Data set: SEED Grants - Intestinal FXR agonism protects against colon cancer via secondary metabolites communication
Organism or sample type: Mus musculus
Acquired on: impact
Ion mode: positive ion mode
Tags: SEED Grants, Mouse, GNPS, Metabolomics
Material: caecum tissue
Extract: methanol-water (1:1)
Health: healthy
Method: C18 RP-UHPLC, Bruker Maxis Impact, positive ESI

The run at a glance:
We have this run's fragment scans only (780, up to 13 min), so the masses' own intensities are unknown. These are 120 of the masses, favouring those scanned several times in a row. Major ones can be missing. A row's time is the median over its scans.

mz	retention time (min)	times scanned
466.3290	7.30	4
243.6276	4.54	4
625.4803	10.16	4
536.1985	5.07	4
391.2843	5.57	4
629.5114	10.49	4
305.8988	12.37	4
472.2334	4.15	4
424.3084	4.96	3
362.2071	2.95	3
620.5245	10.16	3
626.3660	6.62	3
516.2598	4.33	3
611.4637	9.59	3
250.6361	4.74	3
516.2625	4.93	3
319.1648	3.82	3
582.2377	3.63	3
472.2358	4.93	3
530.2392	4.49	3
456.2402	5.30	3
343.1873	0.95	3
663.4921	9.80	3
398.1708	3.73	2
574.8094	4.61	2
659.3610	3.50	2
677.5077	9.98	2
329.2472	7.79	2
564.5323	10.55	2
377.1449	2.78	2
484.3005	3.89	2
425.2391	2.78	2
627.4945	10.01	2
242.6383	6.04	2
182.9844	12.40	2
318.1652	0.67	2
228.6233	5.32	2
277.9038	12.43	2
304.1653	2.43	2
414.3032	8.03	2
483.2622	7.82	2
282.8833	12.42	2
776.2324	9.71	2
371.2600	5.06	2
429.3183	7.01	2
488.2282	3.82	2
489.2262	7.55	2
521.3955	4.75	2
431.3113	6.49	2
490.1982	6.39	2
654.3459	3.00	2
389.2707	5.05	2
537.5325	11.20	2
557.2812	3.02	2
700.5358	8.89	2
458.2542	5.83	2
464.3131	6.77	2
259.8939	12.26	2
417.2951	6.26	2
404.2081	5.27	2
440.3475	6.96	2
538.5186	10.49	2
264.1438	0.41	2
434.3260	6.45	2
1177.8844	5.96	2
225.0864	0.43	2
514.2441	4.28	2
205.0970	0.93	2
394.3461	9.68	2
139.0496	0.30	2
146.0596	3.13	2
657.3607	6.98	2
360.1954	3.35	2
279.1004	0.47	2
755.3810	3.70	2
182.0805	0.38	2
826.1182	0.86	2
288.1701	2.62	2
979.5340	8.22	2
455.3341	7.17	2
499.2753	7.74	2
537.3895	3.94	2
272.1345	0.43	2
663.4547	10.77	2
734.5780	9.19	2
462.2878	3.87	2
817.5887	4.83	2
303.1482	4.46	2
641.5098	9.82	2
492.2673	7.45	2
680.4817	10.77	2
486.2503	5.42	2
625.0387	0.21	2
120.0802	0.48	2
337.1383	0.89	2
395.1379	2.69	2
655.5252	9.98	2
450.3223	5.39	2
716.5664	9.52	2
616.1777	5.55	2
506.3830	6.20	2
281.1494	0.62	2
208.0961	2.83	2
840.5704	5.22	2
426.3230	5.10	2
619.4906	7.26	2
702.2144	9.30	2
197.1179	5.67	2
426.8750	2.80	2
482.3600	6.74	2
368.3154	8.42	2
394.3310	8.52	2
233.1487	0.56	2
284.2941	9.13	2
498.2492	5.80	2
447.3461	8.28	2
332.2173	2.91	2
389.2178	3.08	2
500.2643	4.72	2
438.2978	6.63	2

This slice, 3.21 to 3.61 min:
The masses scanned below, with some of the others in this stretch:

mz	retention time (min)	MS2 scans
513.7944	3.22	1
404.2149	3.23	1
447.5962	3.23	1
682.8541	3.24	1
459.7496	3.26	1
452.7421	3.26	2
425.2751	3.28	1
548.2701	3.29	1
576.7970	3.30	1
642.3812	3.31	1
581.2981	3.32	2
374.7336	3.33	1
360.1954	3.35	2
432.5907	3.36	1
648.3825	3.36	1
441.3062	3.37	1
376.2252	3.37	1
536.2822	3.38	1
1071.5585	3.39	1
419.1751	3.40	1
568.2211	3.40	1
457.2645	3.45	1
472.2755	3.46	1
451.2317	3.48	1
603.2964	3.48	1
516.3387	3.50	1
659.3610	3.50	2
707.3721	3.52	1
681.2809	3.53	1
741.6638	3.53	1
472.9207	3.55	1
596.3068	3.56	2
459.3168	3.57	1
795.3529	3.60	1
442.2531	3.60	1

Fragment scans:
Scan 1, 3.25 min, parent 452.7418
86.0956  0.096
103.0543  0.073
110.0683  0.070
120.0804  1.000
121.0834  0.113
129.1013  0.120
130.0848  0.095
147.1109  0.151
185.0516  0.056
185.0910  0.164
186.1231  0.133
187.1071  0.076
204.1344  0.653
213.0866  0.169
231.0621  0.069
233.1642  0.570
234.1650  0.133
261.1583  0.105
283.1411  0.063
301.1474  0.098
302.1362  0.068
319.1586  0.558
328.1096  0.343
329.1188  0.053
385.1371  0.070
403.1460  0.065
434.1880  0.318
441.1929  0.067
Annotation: By mass alone: 120.0804 C8H10N+, 103.0543 C8H7+, 86.0956 C5H12N+.

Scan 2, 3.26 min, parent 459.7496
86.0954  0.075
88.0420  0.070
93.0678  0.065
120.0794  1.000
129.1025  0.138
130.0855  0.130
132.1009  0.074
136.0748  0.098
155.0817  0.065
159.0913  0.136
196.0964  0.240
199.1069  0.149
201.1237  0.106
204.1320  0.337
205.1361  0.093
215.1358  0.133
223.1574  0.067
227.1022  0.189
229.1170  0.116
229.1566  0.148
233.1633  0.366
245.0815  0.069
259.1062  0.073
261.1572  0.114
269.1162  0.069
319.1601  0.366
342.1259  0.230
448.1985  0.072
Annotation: By mass alone: 159.0913 C10H11N2+, 129.1025 C6H13N2O+, 86.0954 C5H12N+.

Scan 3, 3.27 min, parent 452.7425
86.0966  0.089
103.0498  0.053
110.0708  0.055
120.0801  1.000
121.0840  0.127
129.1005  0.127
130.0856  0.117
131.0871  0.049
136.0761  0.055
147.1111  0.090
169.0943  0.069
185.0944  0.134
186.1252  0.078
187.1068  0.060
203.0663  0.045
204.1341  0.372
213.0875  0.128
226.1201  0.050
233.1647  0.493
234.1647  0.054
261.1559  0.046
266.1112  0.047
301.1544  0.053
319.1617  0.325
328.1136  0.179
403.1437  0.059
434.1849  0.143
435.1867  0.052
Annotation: By mass alone: 136.0761 C8H10NO+, 120.0801 C8H10N+, 103.0498 C3H7N2O2+, 86.0966 C5H12N+.

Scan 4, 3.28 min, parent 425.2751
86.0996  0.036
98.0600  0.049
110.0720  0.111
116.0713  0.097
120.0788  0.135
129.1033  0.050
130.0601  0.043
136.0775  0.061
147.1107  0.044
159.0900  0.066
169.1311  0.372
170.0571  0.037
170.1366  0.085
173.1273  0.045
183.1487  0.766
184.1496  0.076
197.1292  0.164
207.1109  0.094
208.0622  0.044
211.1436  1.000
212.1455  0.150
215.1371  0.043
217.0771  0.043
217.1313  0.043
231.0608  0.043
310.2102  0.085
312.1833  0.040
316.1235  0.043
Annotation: Ion C21H37N4O5+, likely [M+H]+ of C21H36N4O5; structure open.
Assigned peaks:
  98.0600 C5H8NO+
  130.0601 C4H8N3O2+
  173.1273 C8H17N2O2+
  183.1487 C10H19N2O+
  207.1109 C11H15N2O2+
  211.1436 C11H19N2O2+
  215.1371 C10H19N2O3+
  310.2102 C16H28N3O3+
Candidates for C21H36N4O5 [M+H]+, with the chance of each:
  CC(C)CC(N)C(=O)N1CCCC1C(=O)NC(C(=O)N1CCCC1C(=O)O)C(C)C (in silico) 0.14
  CCC(C)C(N)C(=O)N1CCCC1C(=O)NC(C(=O)N1CCCC1C(=O)O)C(C)C (in silico) 0.04
  something else 0.82

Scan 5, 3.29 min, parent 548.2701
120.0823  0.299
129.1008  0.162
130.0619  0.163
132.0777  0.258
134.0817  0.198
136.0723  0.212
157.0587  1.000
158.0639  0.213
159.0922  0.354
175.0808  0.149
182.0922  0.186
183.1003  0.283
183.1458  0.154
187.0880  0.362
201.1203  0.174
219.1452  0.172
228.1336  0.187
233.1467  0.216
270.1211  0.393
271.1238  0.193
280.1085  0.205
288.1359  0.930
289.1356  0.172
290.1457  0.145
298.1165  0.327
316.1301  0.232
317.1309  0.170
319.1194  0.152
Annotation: By mass alone: 134.0817 C5H12NO3+.

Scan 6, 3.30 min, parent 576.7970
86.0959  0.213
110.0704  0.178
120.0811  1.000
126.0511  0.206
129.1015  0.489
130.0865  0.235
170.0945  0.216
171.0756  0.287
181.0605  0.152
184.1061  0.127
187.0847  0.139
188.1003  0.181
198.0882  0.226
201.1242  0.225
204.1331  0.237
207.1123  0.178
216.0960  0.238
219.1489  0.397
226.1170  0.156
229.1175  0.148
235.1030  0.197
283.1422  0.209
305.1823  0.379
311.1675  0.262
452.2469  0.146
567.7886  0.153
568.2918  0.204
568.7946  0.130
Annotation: By mass alone: 171.0756 C7H11N2O3+, 130.0865 C6H12NO2+, 120.0811 C8H10N+, 110.0704 C5H8N3+, 86.0959 C5H12N+.

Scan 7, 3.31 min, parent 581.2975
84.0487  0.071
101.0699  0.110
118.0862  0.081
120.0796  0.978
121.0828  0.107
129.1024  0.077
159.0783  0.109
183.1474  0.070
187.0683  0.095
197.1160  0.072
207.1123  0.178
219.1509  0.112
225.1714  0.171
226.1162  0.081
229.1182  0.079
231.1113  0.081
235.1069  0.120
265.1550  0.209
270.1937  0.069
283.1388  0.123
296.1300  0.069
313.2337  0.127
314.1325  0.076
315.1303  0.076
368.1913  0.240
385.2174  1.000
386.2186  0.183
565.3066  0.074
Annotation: By mass alone: 129.1024 C6H13N2O+, 120.0796 C8H10N+, 118.0862 C5H12NO2+, 101.0699 C4H9N2O+.

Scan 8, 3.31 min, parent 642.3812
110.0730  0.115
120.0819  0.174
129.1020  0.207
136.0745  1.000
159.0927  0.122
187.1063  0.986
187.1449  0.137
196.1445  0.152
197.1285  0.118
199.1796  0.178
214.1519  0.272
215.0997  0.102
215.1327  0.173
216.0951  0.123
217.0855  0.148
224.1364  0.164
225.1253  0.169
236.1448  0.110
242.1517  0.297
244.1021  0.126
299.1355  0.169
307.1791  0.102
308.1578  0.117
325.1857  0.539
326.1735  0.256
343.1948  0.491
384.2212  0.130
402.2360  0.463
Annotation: Ion C29H52N7O9+, likely [M+H]+ of C29H51N7O9; structure open. A better scan would help confirm this.
Assigned peaks:
  129.1020 C6H13N2O+
  136.0745 C8H10NO+
  187.1063 C8H15N2O3+
  196.1445 C10H18N3O+
  197.1285 C10H17N2O2+
  199.1796 C11H23N2O+
  215.0997 C7H13N5O3+•
  216.0951 C6H12N6O3+•
  217.0855 C13H13O3+
  307.1791 C20H23N2O+
  326.1735 C20H24NO3+

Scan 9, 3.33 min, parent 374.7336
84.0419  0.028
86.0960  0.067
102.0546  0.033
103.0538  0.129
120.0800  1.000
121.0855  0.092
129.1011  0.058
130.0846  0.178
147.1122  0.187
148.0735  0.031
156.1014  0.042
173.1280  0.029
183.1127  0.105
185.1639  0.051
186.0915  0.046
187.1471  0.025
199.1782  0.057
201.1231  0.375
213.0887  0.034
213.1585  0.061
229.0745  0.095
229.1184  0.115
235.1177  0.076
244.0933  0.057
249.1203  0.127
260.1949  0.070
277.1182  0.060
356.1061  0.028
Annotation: By mass alone: 147.1122 C6H15N2O2+, 120.0800 C8H10N+, 103.0538 C8H7+, 86.0960 C5H12N+.

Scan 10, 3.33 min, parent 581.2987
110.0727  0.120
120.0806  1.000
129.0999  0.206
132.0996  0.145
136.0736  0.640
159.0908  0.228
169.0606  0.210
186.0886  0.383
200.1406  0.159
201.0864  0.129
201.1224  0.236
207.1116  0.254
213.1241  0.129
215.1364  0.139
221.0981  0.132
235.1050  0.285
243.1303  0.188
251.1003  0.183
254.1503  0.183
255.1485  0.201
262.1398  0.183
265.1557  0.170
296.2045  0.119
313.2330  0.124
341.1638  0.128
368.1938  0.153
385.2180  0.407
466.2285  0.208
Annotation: By mass alone: 159.0908 C10H11N2+, 120.0806 C8H10N+.

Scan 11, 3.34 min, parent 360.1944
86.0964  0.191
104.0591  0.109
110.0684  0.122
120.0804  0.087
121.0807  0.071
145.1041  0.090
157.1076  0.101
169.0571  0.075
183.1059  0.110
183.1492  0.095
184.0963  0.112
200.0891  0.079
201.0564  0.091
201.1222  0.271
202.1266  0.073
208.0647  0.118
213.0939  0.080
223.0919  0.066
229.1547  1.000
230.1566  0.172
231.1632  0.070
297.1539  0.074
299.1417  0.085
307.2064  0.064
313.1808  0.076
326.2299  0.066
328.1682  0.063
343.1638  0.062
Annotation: Ion formula probably C16H30N3O4S+.
Assigned peaks:
  86.0964 C5H12N+
  120.0804 C8H10N+
  145.1041 C8H17S+
  183.1492 C10H19N2O+
  184.0963 C9H14NO3+
  201.0564 C9H13O3S+
  201.1222 C9H17N2O3+
  213.0939 C11H17O2S+
  229.1547 C11H21N2O3+
  299.1417 C14H23N2O3S+ (C2H7NO lost)
  328.1682 C15H26N3O3S+ (CH4O lost)
Candidates for C16H29N3O4S [M+H]+, with the chance of each:
  CSCCC(N)C(=O)N1CCC(C(=O)NC(C(=O)O)C(C)C)CC1 0.39
  CSCCC(N)C(=O)NCC1CCC(C(=O)NC(C)C(=O)O)CC1 0.03
  something else 0.58

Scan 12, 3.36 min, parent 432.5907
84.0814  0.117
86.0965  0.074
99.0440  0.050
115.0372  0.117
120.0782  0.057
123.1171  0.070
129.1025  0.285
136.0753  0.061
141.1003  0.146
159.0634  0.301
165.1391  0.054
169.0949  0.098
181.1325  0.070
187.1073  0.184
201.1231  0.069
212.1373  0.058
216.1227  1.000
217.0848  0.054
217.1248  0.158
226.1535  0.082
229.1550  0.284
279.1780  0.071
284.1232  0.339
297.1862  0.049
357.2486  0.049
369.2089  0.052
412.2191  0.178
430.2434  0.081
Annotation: By mass alone: 165.1391 C10H17N2+, 129.1025 C6H13N2O+, 123.1171 C9H15+, 99.0440 C5H7O2+, 86.0965 C5H12N+, 84.0814 C5H10N+.

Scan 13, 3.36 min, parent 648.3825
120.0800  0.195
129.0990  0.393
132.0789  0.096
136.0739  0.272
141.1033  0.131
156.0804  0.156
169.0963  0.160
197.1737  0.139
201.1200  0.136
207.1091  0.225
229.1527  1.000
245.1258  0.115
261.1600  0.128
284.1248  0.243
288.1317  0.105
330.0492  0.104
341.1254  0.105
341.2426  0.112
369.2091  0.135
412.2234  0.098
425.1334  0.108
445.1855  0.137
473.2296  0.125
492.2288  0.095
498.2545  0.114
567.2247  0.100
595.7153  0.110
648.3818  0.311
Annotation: By mass alone: 156.0804 C11H10N+, 120.0800 C8H10N+.

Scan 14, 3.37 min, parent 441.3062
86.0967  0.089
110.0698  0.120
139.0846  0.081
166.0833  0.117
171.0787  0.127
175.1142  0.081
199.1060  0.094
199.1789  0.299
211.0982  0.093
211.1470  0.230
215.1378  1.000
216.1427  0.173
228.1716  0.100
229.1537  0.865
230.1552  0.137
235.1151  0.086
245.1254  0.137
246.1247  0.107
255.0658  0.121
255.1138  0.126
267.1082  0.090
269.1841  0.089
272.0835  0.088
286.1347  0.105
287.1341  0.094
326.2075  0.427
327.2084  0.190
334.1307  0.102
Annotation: Ion C22H41N4O5+, likely [M+H]+ of C22H40N4O5; structure open. A better scan would help confirm this.
Assigned peaks:
  86.0967 C5H12N+
  171.0787 C10H9N3+•
  199.1060 C9H15N2O3+
  199.1789 C11H23N2O+
  211.1470 C16H19+
  215.1378 C10H19N2O3+
  229.1537 C11H21N2O3+
  269.1841 C14H25N2O3+
  287.1341 C11H19N4O5+
  326.2075 C16H28N3O4+

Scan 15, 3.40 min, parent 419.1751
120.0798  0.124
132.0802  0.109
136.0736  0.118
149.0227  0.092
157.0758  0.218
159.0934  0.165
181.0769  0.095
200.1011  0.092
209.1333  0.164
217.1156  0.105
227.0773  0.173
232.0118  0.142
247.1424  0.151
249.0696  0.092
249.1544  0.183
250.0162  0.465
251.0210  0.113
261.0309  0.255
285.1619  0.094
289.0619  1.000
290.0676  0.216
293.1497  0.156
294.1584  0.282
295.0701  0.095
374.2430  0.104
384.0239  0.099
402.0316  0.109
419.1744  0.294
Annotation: By mass alone: 132.0802 C9H10N+, 120.0798 C8H10N+.

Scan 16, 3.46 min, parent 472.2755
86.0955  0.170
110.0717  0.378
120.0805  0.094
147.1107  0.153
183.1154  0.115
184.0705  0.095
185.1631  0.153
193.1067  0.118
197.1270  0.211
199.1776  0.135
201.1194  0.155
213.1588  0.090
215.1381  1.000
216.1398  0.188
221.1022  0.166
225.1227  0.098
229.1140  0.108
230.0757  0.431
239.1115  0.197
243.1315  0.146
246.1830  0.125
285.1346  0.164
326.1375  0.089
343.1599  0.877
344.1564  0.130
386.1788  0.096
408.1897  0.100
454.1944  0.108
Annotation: By mass alone: 120.0805 C8H10N+, 86.0955 C5H12N+.

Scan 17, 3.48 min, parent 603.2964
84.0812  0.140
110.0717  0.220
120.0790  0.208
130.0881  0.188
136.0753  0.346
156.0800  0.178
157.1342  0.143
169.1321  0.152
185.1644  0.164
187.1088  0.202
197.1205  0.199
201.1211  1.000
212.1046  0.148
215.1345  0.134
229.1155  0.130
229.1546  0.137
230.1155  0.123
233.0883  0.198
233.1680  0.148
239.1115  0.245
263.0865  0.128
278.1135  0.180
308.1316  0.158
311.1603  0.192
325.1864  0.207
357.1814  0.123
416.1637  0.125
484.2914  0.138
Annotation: By mass alone: 156.0800 C11H10N+, 84.0812 C5H10N+.

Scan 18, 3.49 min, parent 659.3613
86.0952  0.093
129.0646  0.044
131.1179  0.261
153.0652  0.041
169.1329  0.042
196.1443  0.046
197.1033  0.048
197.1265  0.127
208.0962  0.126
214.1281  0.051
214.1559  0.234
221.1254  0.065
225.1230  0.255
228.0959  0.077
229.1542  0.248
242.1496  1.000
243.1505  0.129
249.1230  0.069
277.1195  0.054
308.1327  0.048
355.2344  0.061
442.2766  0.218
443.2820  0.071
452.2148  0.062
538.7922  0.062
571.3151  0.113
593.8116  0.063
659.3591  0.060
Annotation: By mass alone: 131.1179 C6H15N2O+, 86.0952 C5H12N+.

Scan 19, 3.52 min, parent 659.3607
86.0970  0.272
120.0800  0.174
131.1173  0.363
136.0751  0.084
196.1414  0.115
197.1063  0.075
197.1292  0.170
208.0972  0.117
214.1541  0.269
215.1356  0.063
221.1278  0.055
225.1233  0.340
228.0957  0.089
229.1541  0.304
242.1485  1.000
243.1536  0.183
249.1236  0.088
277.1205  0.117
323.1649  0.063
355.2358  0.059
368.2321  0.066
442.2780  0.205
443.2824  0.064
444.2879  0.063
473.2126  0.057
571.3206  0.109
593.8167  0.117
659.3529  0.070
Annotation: By mass alone: 120.0800 C8H10N+, 86.0970 C5H12N+.

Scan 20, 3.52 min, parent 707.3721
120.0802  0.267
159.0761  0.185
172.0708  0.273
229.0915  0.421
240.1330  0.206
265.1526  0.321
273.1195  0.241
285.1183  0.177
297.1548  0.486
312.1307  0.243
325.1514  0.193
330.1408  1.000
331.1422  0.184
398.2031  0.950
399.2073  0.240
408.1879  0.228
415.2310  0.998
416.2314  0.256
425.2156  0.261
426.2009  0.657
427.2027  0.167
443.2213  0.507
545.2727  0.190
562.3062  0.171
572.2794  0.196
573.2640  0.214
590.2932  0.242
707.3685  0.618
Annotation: By mass alone: 120.0802 C8H10N+.

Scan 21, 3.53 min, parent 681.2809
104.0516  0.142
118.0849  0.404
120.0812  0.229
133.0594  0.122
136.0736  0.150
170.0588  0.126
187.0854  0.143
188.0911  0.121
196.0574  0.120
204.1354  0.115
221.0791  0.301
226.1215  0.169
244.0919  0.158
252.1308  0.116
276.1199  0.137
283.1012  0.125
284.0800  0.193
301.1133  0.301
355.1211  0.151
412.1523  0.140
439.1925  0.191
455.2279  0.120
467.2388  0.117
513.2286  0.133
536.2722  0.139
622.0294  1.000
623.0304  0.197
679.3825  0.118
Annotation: By mass alone: 120.0812 C8H10N+, 118.0849 C5H12NO2+.

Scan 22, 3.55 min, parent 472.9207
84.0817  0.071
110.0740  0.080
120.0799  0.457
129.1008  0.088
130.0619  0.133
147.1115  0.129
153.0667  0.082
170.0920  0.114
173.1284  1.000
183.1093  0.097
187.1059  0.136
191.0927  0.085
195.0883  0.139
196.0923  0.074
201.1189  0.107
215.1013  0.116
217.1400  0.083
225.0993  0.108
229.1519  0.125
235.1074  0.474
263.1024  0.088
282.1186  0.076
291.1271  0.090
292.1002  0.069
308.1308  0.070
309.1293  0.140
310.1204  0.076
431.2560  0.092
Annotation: By mass alone: 147.1115 C6H15N2O2+, 120.0799 C8H10N+.

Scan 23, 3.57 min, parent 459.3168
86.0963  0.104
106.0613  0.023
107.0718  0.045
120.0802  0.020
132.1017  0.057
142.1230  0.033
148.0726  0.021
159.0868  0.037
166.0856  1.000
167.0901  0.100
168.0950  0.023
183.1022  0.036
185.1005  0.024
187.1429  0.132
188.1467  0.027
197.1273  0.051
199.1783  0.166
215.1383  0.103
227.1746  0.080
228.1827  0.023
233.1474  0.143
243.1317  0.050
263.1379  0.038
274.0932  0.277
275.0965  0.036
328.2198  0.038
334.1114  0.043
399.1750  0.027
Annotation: Ion C22H43N4O6+, likely [M+H]+ of C22H42N4O6; structure open. Likely class: Polypeptides. A better scan would help confirm this.
Assigned peaks:
  86.0963 C5H12N+
  132.1017 C6H14NO2+
  166.0856 C9H12NO2+
  187.1429 C9H19N2O2+
  197.1273 C10H17N2O2+
  215.1383 C10H19N2O3+
  227.1746 C12H23N2O2+
  233.1474 C10H21N2O4+
  243.1317 C11H19N2O4+

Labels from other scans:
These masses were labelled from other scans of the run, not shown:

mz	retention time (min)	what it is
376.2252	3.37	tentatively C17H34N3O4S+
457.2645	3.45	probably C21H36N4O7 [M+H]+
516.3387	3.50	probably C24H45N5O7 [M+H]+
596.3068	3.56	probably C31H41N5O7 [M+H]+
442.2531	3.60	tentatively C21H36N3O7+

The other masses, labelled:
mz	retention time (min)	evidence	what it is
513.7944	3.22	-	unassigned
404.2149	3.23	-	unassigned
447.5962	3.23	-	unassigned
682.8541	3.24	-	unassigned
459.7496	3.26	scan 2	unassigned
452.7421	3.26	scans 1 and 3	unassigned
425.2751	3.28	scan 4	probably C21H36N4O5 [M+H]+
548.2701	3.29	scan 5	unassigned
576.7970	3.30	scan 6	unassigned
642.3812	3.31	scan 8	probably C29H51N7O9 [M+H]+
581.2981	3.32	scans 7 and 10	unassigned
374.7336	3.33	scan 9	unassigned
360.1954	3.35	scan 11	tentatively C16H30N3O4S+
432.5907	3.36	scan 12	unassigned
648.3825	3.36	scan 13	unassigned
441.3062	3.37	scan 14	probably C22H40N4O5 [M+H]+
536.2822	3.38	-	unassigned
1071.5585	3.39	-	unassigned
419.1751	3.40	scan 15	unassigned
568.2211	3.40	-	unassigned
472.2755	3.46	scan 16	unassigned
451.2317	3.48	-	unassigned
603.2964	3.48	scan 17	unassigned
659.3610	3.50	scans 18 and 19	unassigned
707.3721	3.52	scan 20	unassigned
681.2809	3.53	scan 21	unassigned
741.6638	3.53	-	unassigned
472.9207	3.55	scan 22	unassigned
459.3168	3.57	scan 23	probably C22H42N4O6 [M+H]+
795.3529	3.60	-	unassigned